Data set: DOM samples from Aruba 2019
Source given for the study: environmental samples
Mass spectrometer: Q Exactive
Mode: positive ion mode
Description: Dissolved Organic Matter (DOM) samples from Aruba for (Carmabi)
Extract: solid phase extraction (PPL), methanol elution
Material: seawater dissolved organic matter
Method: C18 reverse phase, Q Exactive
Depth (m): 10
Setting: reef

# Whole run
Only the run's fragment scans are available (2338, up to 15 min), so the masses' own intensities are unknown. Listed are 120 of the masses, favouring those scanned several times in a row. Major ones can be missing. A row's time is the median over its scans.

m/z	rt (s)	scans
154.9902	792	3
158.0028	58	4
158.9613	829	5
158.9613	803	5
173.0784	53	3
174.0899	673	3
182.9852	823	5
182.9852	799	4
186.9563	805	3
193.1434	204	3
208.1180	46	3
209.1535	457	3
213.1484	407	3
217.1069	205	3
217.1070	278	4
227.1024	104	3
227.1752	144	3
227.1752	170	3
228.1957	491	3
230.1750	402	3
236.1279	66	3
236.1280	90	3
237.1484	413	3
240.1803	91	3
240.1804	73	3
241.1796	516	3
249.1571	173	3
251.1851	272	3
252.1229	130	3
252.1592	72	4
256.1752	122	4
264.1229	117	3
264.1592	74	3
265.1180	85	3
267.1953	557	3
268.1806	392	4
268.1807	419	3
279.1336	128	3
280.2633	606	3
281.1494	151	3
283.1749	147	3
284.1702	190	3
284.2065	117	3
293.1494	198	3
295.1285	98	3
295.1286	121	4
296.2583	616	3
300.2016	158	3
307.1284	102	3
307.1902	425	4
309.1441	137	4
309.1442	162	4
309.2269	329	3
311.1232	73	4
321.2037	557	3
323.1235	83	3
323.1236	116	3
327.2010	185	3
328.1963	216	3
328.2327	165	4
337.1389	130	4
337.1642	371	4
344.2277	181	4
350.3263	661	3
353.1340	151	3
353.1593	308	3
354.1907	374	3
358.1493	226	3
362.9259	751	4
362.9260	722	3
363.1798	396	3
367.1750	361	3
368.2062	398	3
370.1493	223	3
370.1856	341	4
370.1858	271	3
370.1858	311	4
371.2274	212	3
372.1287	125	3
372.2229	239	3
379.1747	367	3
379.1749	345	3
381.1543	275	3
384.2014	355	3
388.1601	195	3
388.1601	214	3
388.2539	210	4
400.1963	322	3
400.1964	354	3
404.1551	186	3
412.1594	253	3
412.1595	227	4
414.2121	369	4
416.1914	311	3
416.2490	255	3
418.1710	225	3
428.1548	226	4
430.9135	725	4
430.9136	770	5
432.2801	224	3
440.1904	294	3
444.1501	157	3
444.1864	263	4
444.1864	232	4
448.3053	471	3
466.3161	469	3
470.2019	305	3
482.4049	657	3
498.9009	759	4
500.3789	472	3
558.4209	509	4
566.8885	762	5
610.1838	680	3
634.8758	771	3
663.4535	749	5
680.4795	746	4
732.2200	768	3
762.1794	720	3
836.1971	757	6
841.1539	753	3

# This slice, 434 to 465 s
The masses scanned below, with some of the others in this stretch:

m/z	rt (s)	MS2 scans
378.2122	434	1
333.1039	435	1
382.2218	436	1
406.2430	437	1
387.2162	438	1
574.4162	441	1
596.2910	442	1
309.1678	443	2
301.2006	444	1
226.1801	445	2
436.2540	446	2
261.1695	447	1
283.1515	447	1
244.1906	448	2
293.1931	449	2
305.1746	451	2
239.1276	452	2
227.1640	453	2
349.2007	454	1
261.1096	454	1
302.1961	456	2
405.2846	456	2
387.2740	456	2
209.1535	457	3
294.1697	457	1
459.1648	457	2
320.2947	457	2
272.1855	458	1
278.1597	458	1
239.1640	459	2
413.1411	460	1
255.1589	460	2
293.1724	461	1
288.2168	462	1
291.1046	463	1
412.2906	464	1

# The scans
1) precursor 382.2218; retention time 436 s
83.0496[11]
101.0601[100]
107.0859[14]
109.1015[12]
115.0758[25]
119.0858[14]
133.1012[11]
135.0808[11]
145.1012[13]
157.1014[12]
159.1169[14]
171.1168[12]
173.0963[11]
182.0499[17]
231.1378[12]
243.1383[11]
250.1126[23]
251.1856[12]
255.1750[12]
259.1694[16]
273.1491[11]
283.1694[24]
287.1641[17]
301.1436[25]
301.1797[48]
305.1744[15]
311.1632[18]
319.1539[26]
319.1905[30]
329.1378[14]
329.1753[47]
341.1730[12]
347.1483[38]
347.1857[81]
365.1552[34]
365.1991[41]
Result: Likely formula C20H28O6 ([M+NH4]+, ion C20H32NO6+). A better scan would help confirm this.
Assigned peaks: m/z 83.0496 C5H7O+ | m/z 101.0601 C5H9O2+ | m/z 107.0859 C8H11+ | m/z 109.1015 C8H13+ | m/z 115.0758 C6H11O2+ | m/z 119.0858 C9H11+ | m/z 133.1012 C10H13+ | m/z 135.0808 C9H11O+ | m/z 145.1012 C11H13+ | m/z 157.1014 C12H13+ | m/z 159.1169 C12H15+ | m/z 171.1168 C13H15+ | m/z 173.0963 C12H13O+ | m/z 231.1378 C15H19O2+ loss of C5H13NO4 | m/z 251.1856 C12H27O5+ loss of C8H5NO | m/z 255.1750 C18H23O+ | m/z 259.1694 C17H23O2+ loss of C3H9NO4 | m/z 273.1491 C17H21O3+ | m/z 283.1694 C19H23O2+ | m/z 287.1641 C18H23O3+ | m/z 301.1436 C18H21O4+ | m/z 301.1797 C19H25O3+ | m/z 305.1744 C18H25O4+ loss of C2H7NO2 | m/z 319.1539 C18H23O5+ | m/z 319.1905 C19H27O4+ loss of CH5NO2 | m/z 329.1753 C20H25O4+ loss of 2 H2O + NH3 | m/z 347.1857 C20H27O5+ loss of H2O + NH3

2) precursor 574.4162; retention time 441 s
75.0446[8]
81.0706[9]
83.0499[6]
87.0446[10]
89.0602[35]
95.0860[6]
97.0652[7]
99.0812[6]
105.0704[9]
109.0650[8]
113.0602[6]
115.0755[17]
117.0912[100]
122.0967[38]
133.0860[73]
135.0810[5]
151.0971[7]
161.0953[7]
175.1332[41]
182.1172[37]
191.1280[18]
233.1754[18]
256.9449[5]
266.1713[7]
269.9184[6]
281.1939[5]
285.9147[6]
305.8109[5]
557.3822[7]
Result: Composition C27H60NO11+; not identified further.
Assigned peaks: m/z 75.0446 C3H7O2+ | m/z 81.0706 C6H9+ | m/z 83.0499 C5H7O+ | m/z 87.0446 C4H7O2+ | m/z 89.0602 C4H9O2+ | m/z 95.0860 C7H11+ | m/z 97.0652 C6H9O+ | m/z 99.0812 C6H11O+ | m/z 105.0704 C8H9+ | m/z 109.0650 C7H9O+ | m/z 113.0602 C6H9O2+ | m/z 115.0755 C6H11O2+ | m/z 117.0912 C6H13O2+ | m/z 133.0860 C6H13O3+ | m/z 135.0810 C9H11O+ | m/z 151.0971 C6H15O4+ | m/z 175.1332 C9H19O3+ | m/z 182.1172 C10H16NO2+ | m/z 191.1280 C9H19O4+ | m/z 233.1754 C12H25O4+

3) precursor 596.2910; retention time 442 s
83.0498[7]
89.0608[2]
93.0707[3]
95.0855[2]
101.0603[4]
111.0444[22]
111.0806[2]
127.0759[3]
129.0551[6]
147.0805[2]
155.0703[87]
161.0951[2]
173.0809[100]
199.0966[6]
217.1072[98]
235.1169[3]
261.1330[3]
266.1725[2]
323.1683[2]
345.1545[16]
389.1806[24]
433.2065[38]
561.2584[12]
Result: Likely formula C26H42O14 ([M+NH4]+, ion C26H46NO14+). Likely class: Carboxylic acids and derivatives.
Assigned peaks: m/z 83.0498 C5H7O+ | m/z 101.0603 C5H9O2+ | m/z 111.0444 C6H7O2+ | m/z 129.0551 C6H9O3+ | m/z 155.0703 C8H11O3+ | m/z 173.0809 C8H13O4+ | m/z 199.0966 C10H15O4+ | m/z 217.1072 C10H17O5+ | m/z 345.1545 C16H25O8+ | m/z 389.1806 C18H29O9+ | m/z 433.2065 C20H33O10+ loss of C6H13NO4
Candidates for C26H42O14 [M+NH4]+, with the chance of each: 0.19 O=C(O)CCCCC(=O)OCCOCCOC(=O)CCCCC(=O)OCCOCCOC(=O)CCCCC(=O)O (in silico) | 0.81 none of these

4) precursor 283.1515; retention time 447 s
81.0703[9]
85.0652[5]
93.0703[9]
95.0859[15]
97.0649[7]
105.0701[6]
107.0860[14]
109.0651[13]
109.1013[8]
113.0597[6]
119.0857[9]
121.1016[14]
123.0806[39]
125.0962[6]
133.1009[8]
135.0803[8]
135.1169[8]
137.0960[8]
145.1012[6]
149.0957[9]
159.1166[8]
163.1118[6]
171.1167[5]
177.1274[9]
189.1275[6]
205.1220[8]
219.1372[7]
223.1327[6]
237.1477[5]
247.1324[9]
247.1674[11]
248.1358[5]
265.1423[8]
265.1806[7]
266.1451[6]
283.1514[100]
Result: Likely formula C13H24O5 ([M+Na]+, ion C13H24NaO5+). This ion alone may not settle the call.
Assigned peaks: m/z 81.0703 C6H9+ | m/z 85.0652 C5H9O+ loss of C8H15NaO4 | m/z 93.0703 C7H9+ | m/z 95.0859 C7H11+ loss of C6H13NaO5 | m/z 97.0649 C6H9O+ loss of C7H15NaO4 | m/z 105.0701 C8H9+ | m/z 107.0860 C8H11+ | m/z 109.0651 C7H9O+ | m/z 109.1013 C8H13+ loss of C5H11NaO5 | m/z 113.0597 C6H9O2+ loss of C7H15NaO3 | m/z 119.0857 C9H11+ | m/z 121.1016 C9H13+ | m/z 123.0806 C8H11O+ | m/z 125.0962 C8H13O+ loss of C5H11NaO4 | m/z 133.1009 C10H13+ | m/z 135.0803 C9H11O+ | m/z 135.1169 C10H15+ | m/z 137.0960 C9H13O+ | m/z 145.1012 C11H13+ | m/z 149.0957 C10H13O+ | m/z 159.1166 C12H15+ | m/z 163.1118 C11H15O+ | m/z 177.1274 C12H17O+ | m/z 189.1275 C13H17O+ | m/z 205.1220 C13H17O2+ | m/z 223.1327 C13H19O3+ | m/z 265.1423 C13H22NaO4+ loss of H2O | m/z 283.1514 precursor

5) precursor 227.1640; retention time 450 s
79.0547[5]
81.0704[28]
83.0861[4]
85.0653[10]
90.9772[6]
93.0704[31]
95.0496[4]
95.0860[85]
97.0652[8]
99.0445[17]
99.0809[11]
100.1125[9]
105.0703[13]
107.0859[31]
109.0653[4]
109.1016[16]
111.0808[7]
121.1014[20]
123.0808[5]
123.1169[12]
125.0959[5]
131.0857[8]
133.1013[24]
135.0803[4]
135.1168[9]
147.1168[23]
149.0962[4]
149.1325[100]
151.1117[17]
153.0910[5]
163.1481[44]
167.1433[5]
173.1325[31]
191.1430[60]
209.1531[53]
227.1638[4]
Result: Composition C13H23O3+; not identified further.
Assigned peaks: m/z 79.0547 C6H7+ loss of C7H16O3 | m/z 81.0704 C6H9+ loss of C7H14O3 | m/z 83.0861 C6H11+ loss of C7H12O3 | m/z 85.0653 C5H9O+ loss of C8H14O2 | m/z 93.0704 C7H9+ loss of C6H14O3 | m/z 95.0860 C7H11+ loss of C6H12O3 | m/z 97.0652 C6H9O+ loss of C7H14O2 | m/z 99.0445 C5H7O2+ loss of C8H16O | m/z 99.0809 C6H11O+ loss of C7H12O2 | m/z 105.0703 C8H9+ | m/z 107.0859 C8H11+ loss of C5H12O3 | m/z 109.0653 C7H9O+ loss of C6H14O2 | m/z 109.1016 C8H13+ loss of C5H10O3 | m/z 111.0808 C7H11O+ loss of C6H12O2 | m/z 121.1014 C9H13+ loss of C4H10O3 | m/z 123.0808 C8H11O+ loss of C5H12O2 | m/z 123.1169 C9H15+ loss of C4H8O3 | m/z 125.0959 C8H13O+ loss of C5H10O2 | m/z 131.0857 C10H11+ | m/z 133.1013 C10H13+ | m/z 135.1168 C10H15+ loss of C3H8O3 | m/z 147.1168 C11H15+ | m/z 149.0962 C10H13O+ | m/z 149.1325 C11H17+ loss of C2H6O3 | m/z 151.1117 C10H15O+ loss of C3H8O2 | m/z 153.0910 C9H13O2+ loss of C4H10O | m/z 163.1481 C12H19+ loss of CH2O2 + H2O | m/z 167.1433 C11H19O+ loss of C2H4O2 | m/z 173.1325 C13H17+ loss of 3 H2O | m/z 191.1430 C13H19O+ loss of 2 H2O | m/z 209.1531 C13H21O2+ loss of H2O | m/z 227.1638 precursor

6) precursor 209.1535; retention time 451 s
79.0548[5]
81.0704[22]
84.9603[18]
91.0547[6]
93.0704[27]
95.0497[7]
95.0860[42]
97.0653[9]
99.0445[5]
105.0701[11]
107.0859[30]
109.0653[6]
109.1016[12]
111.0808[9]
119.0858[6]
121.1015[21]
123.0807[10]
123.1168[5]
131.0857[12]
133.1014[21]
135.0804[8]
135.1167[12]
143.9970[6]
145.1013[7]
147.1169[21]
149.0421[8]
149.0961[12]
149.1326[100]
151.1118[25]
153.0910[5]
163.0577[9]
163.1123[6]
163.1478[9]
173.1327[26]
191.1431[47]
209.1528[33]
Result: Composition C13H21O2+; not identified further.
Assigned peaks: m/z 79.0548 C6H7+ loss of C7H14O2 | m/z 81.0704 C6H9+ loss of C7H12O2 | m/z 91.0547 C7H7+ loss of C6H14O2 | m/z 93.0704 C7H9+ loss of C6H12O2 | m/z 95.0497 C6H7O+ loss of C7H14O | m/z 95.0860 C7H11+ loss of C6H10O2 | m/z 97.0653 C6H9O+ loss of C7H12O | m/z 99.0445 C5H7O2+ loss of C8H14 | m/z 105.0701 C8H9+ loss of C5H12O2 | m/z 107.0859 C8H11+ loss of C5H10O2 | m/z 109.0653 C7H9O+ loss of C6H12O | m/z 109.1016 C8H13+ loss of C5H8O2 | m/z 111.0808 C7H11O+ loss of C6H10O | m/z 119.0858 C9H11+ loss of C4H10O2 | m/z 121.1015 C9H13+ loss of C4H8O2 | m/z 123.0807 C8H11O+ loss of C5H10O | m/z 123.1168 C9H15+ loss of C4H6O2 | m/z 131.0857 C10H11+ | m/z 133.1014 C10H13+ loss of C3H8O2 | m/z 135.0804 C9H11O+ loss of C4H10O | m/z 135.1167 C10H15+ loss of C3H6O2 | m/z 145.1013 C11H13+ | m/z 147.1169 C11H15+ loss of C2H6O2 | m/z 149.0961 C10H13O+ loss of C3H8O | m/z 149.1326 C11H17+ loss of C2H4O2 | m/z 151.1118 C10H15O+ loss of C3H6O | m/z 153.0910 C9H13O2+ loss of C4H8 | m/z 163.1123 C11H15O+ loss of C2H6O | m/z 163.1478 C12H19+ loss of CH2O2 | m/z 173.1327 C13H17+ loss of 2 H2O | m/z 191.1431 C13H19O+ loss of H2O | m/z 209.1528 precursor

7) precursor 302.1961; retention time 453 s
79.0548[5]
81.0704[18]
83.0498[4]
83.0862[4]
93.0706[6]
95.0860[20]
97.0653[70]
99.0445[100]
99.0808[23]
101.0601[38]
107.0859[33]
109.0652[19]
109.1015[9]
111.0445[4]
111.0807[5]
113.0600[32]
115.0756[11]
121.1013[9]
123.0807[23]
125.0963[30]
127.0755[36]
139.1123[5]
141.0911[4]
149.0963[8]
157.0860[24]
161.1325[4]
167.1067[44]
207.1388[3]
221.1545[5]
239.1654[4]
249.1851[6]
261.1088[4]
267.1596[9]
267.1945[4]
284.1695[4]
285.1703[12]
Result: Composition C15H28NO5+; not identified further.
Assigned peaks: m/z 79.0548 C6H7+ | m/z 81.0704 C6H9+ | m/z 93.0706 C7H9+ | m/z 95.0860 C7H11+ | m/z 97.0653 C6H9O+ | m/z 99.0445 C5H7O2+ | m/z 99.0808 C6H11O+ | m/z 101.0601 C5H9O2+ | m/z 107.0859 C8H11+ loss of C7H17NO5 | m/z 109.0652 C7H9O+ loss of C8H19NO4 | m/z 109.1015 C8H13+ loss of C7H15NO5 | m/z 111.0807 C7H11O+ loss of C8H17NO4 | m/z 113.0600 C6H9O2+ loss of C9H19NO3 | m/z 115.0756 C6H11O2+ loss of C9H17NO3 | m/z 121.1013 C9H13+ loss of C6H15NO5 | m/z 123.0807 C8H11O+ loss of C7H17NO4 | m/z 125.0963 C8H13O+ loss of C7H15NO4 | m/z 127.0755 C7H11O2+ loss of C8H17NO3 | m/z 139.1123 C9H15O+ loss of C6H13NO4 | m/z 149.0963 C10H13O+ | m/z 157.0860 C8H13O3+ loss of C7H15NO2 | m/z 161.1325 C12H17+ | m/z 167.1067 C10H15O2+ loss of C5H13NO3 | m/z 221.1545 C14H21O2+ | m/z 239.1654 C14H23O3+ loss of CH5NO2 | m/z 267.1596 C15H23O4+ loss of H2O + NH3 | m/z 285.1703 C15H25O5+ loss of NH3

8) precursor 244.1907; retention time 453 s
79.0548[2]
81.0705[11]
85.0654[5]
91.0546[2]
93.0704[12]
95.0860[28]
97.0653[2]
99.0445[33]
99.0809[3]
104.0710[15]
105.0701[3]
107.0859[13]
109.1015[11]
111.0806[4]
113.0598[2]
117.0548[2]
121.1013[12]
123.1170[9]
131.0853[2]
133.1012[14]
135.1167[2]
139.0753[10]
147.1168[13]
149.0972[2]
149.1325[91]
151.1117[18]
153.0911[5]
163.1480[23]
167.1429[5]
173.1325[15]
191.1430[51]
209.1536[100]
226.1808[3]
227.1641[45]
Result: Composition C13H26NO3+; not identified further.
Assigned peaks: m/z 81.0705 C6H9+ loss of C7H17NO3 | m/z 85.0654 C5H9O+ loss of C8H17NO2 | m/z 93.0704 C7H9+ | m/z 95.0860 C7H11+ loss of C6H15NO3 | m/z 99.0445 C5H7O2+ loss of C8H19NO | m/z 107.0859 C8H11+ | m/z 109.1015 C8H13+ loss of C5H13NO3 | m/z 121.1013 C9H13+ | m/z 123.1170 C9H15+ loss of C4H11NO3 | m/z 133.1012 C10H13+ | m/z 147.1168 C11H15+ | m/z 149.1325 C11H17+ | m/z 151.1117 C10H15O+ | m/z 163.1480 C12H19+ | m/z 167.1429 C11H19O+ loss of C2H7NO2 | m/z 173.1325 C13H17+ | m/z 191.1430 C13H19O+ loss of 2 H2O + NH3 | m/z 209.1536 C13H21O2+ loss of H2O + NH3 | m/z 227.1641 C13H23O3+ loss of NH3

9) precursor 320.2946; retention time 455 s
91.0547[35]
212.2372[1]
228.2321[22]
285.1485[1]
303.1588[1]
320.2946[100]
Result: Composition C21H38NO+; not identified further. Likely class: Benzene and substituted derivatives.
Assigned peaks: m/z 91.0547 C7H7+ | m/z 228.2321 C14H30NO+ loss of C7H8 | m/z 320.2946 precursor
Candidates for C21H38NO [M]+, with the chance of each: 0.18 benzyl-(2-hydroxydodecyl)-dimethylazanium, CCCCCCCCCCC(O)C[N+](C)(C)Cc1ccccc1 | 0.12 benzyl-(12-hydroxydodecyl)-dimethylazanium, C[N+](C)(CCCCCCCCCCCCO)Cc1ccccc1 | 0.05 benzyl-(11-hydroxydodecyl)-dimethylazanium, CC(O)CCCCCCCCCC[N+](C)(C)Cc1ccccc1 | 0.65 none of these

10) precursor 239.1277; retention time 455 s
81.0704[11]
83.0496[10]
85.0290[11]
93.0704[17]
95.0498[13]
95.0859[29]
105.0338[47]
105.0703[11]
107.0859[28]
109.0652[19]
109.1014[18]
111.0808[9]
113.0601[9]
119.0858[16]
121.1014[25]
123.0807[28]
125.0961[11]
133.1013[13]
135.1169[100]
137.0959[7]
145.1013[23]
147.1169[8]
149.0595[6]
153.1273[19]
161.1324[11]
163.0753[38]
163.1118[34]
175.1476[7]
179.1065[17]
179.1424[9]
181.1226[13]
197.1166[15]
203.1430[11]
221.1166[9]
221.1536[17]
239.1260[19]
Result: Likely formula C13H18O4 ([M+H]+, ion C13H19O4+).
Assigned peaks: m/z 81.0704 C6H9+ loss of C7H10O4 | m/z 83.0496 C5H7O+ loss of C8H12O3 | m/z 85.0290 C4H5O2+ loss of C9H14O2 | m/z 93.0704 C7H9+ loss of C6H10O4 | m/z 95.0498 C6H7O+ loss of C7H12O3 | m/z 95.0859 C7H11+ loss of C6H8O4 | m/z 105.0338 C7H5O+ loss of C6H14O3 | m/z 105.0703 C8H9+ loss of C5H10O4 | m/z 107.0859 C8H11+ loss of C5H8O4 | m/z 109.0652 C7H9O+ loss of C6H10O3 | m/z 109.1014 C8H13+ loss of C5H6O4 | m/z 111.0808 C7H11O+ loss of C6H8O3 | m/z 113.0601 C6H9O2+ loss of C7H10O2 | m/z 119.0858 C9H11+ loss of C4H8O4 | m/z 121.1014 C9H13+ loss of C4H6O4 | m/z 123.0807 C8H11O+ loss of C5H8O3 | m/z 125.0961 C8H13O+ loss of C5H6O3 | m/z 133.1013 C10H13+ loss of C3H6O4 | m/z 135.1169 C10H15+ loss of C3H4O4 | m/z 137.0959 C9H13O+ loss of C4H6O3 | m/z 145.1013 C11H13+ loss of C2H6O4 | m/z 147.1169 C11H15+ loss of C2H4O4 | m/z 149.0595 C9H9O2+ loss of C4H10O2 | m/z 153.1273 C10H17O+ loss of C3H2O3 | m/z 161.1324 C12H17+ loss of CH2O4 | m/z 163.0753 C10H11O2+ loss of C3H8O2 | m/z 163.1118 C11H15O+ loss of C2H4O3 | m/z 179.1065 C11H15O2+ loss of C2H4O2 | m/z 181.1226 C11H17O2+ loss of C2H2O2 | m/z 197.1166 C11H17O3+ loss of C2H2O | m/z 221.1166 C13H17O3+ loss of H2O | m/z 239.1260 precursor

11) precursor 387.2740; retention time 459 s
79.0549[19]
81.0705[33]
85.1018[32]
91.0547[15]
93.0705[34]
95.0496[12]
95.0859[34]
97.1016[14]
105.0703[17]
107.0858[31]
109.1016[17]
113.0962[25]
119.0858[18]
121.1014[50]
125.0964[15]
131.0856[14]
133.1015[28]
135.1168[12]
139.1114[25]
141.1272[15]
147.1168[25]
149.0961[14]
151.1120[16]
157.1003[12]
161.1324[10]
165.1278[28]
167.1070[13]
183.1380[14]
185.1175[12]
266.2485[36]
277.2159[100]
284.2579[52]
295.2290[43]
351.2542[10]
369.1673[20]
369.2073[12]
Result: Composition C21H39O6+; not identified further.
Assigned peaks: m/z 79.0549 C6H7+ | m/z 81.0705 C6H9+ | m/z 85.1018 C6H13+ | m/z 91.0547 C7H7+ | m/z 93.0705 C7H9+ | m/z 95.0496 C6H7O+ | m/z 95.0859 C7H11+ | m/z 97.1016 C7H13+ | m/z 105.0703 C8H9+ | m/z 107.0858 C8H11+ | m/z 109.1016 C8H13+ | m/z 113.0962 C7H13O+ | m/z 119.0858 C9H11+ | m/z 121.1014 C9H13+ | m/z 125.0964 C8H13O+ | m/z 131.0856 C10H11+ | m/z 133.1015 C10H13+ | m/z 135.1168 C10H15+ | m/z 139.1114 C9H15O+ | m/z 141.1272 C9H17O+ | m/z 147.1168 C11H15+ | m/z 149.0961 C10H13O+ | m/z 151.1120 C10H15O+ | m/z 161.1324 C12H17+ | m/z 165.1278 C11H17O+ | m/z 167.1070 C10H15O2+ | m/z 183.1380 C11H19O2+ | m/z 185.1175 C10H17O3+ | m/z 277.2159 C18H29O2+ | m/z 351.2542 C21H35O4+ loss of 2 H2O

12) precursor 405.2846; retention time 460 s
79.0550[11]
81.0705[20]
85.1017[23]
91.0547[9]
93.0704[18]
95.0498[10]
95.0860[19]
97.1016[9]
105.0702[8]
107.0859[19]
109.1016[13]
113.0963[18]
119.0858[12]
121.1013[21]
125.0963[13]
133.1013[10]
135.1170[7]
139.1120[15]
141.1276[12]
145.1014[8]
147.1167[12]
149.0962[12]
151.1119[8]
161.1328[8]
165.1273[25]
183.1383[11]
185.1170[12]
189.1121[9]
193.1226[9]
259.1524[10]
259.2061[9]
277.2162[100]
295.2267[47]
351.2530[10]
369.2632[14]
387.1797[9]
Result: Tentatively the lipid MG 18:1;O3 (C21H40O7, [M+H]+).
Assigned peaks: m/z 79.0550 C6H7+ | m/z 81.0705 C6H9+ | m/z 85.1017 C6H13+ | m/z 91.0547 C7H7+ | m/z 93.0704 C7H9+ | m/z 95.0498 C6H7O+ | m/z 95.0860 C7H11+ | m/z 97.1016 C7H13+ | m/z 105.0702 C8H9+ | m/z 107.0859 C8H11+ | m/z 109.1016 C8H13+ | m/z 113.0963 C7H13O+ | m/z 119.0858 C9H11+ | m/z 121.1013 C9H13+ | m/z 125.0963 C8H13O+ | m/z 133.1013 C10H13+ | m/z 135.1170 C10H15+ | m/z 139.1120 C9H15O+ | m/z 141.1276 C9H17O+ | m/z 145.1014 C11H13+ | m/z 147.1167 C11H15+ | m/z 149.0962 C10H13O+ | m/z 151.1119 C10H15O+ | m/z 161.1328 C12H17+ | m/z 165.1273 C11H17O+ | m/z 183.1383 C11H19O2+ | m/z 185.1170 C10H17O3+ | m/z 189.1121 C9H17O4+ | m/z 193.1226 C12H17O2+ | m/z 259.2061 C18H27O+ | m/z 277.2162 C18H29O2+ | m/z 295.2267 C18H31O3+ | m/z 351.2530 C21H35O4+ loss of 3 H2O | m/z 369.2632 C21H37O5+ loss of 2 H2O

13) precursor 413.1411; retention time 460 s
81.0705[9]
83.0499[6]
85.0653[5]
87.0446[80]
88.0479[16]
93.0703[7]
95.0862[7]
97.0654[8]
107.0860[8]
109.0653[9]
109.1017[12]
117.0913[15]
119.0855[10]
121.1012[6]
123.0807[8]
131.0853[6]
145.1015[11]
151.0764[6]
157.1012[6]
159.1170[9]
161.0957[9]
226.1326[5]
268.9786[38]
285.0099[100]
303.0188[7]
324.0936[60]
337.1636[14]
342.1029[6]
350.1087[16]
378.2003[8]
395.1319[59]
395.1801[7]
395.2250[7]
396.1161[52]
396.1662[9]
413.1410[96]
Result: Level 4: C25H21N2O2P | [M+H]+.
Assigned peaks: m/z 396.1161 C25H19NO2P+ loss of NH3 | m/z 413.1410 precursor

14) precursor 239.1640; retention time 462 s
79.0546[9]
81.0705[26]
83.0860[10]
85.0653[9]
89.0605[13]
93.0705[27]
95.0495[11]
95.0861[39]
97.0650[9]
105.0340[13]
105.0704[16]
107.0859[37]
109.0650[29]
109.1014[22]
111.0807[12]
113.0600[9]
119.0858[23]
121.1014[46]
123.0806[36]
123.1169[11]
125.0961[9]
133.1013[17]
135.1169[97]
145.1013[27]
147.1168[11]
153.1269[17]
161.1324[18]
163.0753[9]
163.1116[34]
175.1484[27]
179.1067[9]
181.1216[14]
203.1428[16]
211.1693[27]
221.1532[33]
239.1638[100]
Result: Composition C14H23O3+; not identified further.
Assigned peaks: m/z 79.0546 C6H7+ loss of C8H16O3 | m/z 81.0705 C6H9+ loss of C8H14O3 | m/z 83.0860 C6H11+ loss of C8H12O3 | m/z 85.0653 C5H9O+ loss of C9H14O2 | m/z 93.0705 C7H9+ loss of C7H14O3 | m/z 95.0495 C6H7O+ loss of C8H16O2 | m/z 95.0861 C7H11+ loss of C7H12O3 | m/z 97.0650 C6H9O+ loss of C8H14O2 | m/z 105.0340 C7H5O+ | m/z 105.0704 C8H9+ loss of C6H14O3 | m/z 107.0859 C8H11+ loss of C6H12O3 | m/z 109.0650 C7H9O+ loss of C7H14O2 | m/z 109.1014 C8H13+ loss of C6H10O3 | m/z 111.0807 C7H11O+ loss of C7H12O2 | m/z 113.0600 C6H9O2+ loss of C8H14O | m/z 119.0858 C9H11+ loss of C5H12O3 | m/z 121.1014 C9H13+ loss of C5H10O3 | m/z 123.0806 C8H11O+ loss of C6H12O2 | m/z 123.1169 C9H15+ loss of C5H8O3 | m/z 125.0961 C8H13O+ loss of C6H10O2 | m/z 133.1013 C10H13+ loss of C4H10O3 | m/z 135.1169 C10H15+ loss of C4H8O3 | m/z 145.1013 C11H13+ | m/z 147.1168 C11H15+ loss of C3H8O3 | m/z 153.1269 C10H17O+ loss of C4H6O2 | m/z 161.1324 C12H17+ loss of C2H6O3 | m/z 163.1116 C11H15O+ loss of C3H8O2 | m/z 175.1484 C13H19+ loss of CH2O2 + H2O | m/z 179.1067 C11H15O2+ loss of C3H8O | m/z 181.1216 C11H17O2+ loss of C3H6O | m/z 203.1428 C14H19O+ loss of 2 H2O | m/z 211.1693 C13H23O2+ loss of CO | m/z 221.1532 C14H21O2+ loss of H2O | m/z 239.1638 precursor

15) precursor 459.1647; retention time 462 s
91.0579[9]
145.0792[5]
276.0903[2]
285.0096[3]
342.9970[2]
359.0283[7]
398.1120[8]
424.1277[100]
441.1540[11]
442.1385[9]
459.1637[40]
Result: C26H24FN4OS+ fits the precursor's mass; [M+H]+ of C26H23FN4OS. Structure not assigned.
Assigned peaks: m/z 91.0579 C4H11S+ | m/z 145.0792 C6H13N2S+ | m/z 398.1120 C24H17FN3S+ loss of C2H7NO | m/z 424.1277 C26H19FN3S+ loss of H2O + NH3 | m/z 441.1540 C26H22FN4S+ loss of H2O | m/z 442.1385 C26H21FN3OS+ loss of NH3 | m/z 459.1637 precursor

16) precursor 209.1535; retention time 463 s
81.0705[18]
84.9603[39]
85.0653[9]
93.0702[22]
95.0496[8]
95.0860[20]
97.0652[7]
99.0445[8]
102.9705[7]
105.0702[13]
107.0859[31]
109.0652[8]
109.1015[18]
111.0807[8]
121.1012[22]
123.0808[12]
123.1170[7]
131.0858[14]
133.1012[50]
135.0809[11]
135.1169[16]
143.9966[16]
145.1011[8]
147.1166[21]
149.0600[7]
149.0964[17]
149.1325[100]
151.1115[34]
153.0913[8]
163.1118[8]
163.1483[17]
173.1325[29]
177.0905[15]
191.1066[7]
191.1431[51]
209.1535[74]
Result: Composition C13H21O2+; not identified further.
Assigned peaks: m/z 81.0705 C6H9+ loss of C7H12O2 | m/z 85.0653 C5H9O+ loss of C8H12O | m/z 93.0702 C7H9+ loss of C6H12O2 | m/z 95.0496 C6H7O+ loss of C7H14O | m/z 95.0860 C7H11+ loss of C6H10O2 | m/z 97.0652 C6H9O+ loss of C7H12O | m/z 99.0445 C5H7O2+ loss of C8H14 | m/z 105.0702 C8H9+ loss of C5H12O2 | m/z 107.0859 C8H11+ loss of C5H10O2 | m/z 109.0652 C7H9O+ loss of C6H12O | m/z 109.1015 C8H13+ loss of C5H8O2 | m/z 111.0807 C7H11O+ loss of C6H10O | m/z 121.1012 C9H13+ loss of C4H8O2 | m/z 123.0808 C8H11O+ loss of C5H10O | m/z 123.1170 C9H15+ loss of C4H6O2 | m/z 131.0858 C10H11+ | m/z 133.1012 C10H13+ loss of C3H8O2 | m/z 135.0809 C9H11O+ loss of C4H10O | m/z 135.1169 C10H15+ loss of C3H6O2 | m/z 145.1011 C11H13+ | m/z 147.1166 C11H15+ loss of C2H6O2 | m/z 149.0964 C10H13O+ loss of C3H8O | m/z 149.1325 C11H17+ loss of C2H4O2 | m/z 151.1115 C10H15O+ loss of C3H6O | m/z 153.0913 C9H13O2+ loss of C4H8 | m/z 163.1118 C11H15O+ loss of C2H6O | m/z 163.1483 C12H19+ loss of CH2O2 | m/z 173.1325 C13H17+ loss of 2 H2O | m/z 191.1431 C13H19O+ loss of H2O | m/z 209.1535 precursor

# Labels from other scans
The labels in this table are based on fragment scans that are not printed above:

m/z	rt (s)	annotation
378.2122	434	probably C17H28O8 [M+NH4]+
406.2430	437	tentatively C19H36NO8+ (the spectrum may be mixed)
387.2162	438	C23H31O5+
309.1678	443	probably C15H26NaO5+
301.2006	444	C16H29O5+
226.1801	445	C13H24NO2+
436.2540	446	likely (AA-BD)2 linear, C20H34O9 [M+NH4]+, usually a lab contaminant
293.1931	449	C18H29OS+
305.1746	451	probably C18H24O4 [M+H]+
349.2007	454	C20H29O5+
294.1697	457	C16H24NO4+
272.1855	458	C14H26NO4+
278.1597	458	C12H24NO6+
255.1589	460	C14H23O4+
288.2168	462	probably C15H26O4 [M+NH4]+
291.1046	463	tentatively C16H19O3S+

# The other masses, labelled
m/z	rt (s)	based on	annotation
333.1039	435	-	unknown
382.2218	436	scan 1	probably C20H28O6 [M+NH4]+
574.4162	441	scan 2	C27H60NO11+
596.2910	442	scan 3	probably C26H42O14 [M+NH4]+
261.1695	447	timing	probably [M+H]+ of the molecule that gives 283.1515 (C13H24O5)
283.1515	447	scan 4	probably C13H24O5 [M+Na]+
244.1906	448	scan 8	C13H26NO3+
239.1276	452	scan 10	probably C13H18O4 [M+H]+
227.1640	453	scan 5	C13H23O3+
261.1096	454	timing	probably [M+Na]+ of the molecule that gives 239.1276 (C13H18O4)
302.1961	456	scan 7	C15H28NO5+
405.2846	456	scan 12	tentatively MG 18:1;O3, C21H40O7 [M+H]+
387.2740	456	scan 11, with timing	probably [M+H-H2O]+ of the molecule that gives 405.2846 (tentatively MG 18:1;O3)
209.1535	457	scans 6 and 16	C13H21O2+
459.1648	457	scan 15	probably C26H23FN4OS [M+H]+
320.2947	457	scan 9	C21H38NO+
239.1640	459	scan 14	C14H23O3+
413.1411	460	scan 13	probably C25H21N2O2P [M+H]+
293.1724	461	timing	probably [M+Na]+ of the molecule that gives 288.2168 (C15H26O4)
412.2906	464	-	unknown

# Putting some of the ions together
- At 447 s, 2 masses probably come from one molecule, C13H24O5: 283.1515 [M+Na]+ and 261.1695 [M+H]+.
- At 452 s, 2 masses probably come from one molecule, C13H18O4: 239.1276 [M+H]+ and 261.1096 [M+Na]+.
- At 456 s, 2 masses probably come from one molecule, tentatively MG 18:1;O3 (C21H40O7): 405.2846 [M+H]+ and 387.2740 [M+H-H2O]+.
- At 462 s, 2 masses probably come from one molecule, C15H26O4: 288.2168 [M+NH4]+ and 293.1724 [M+Na]+.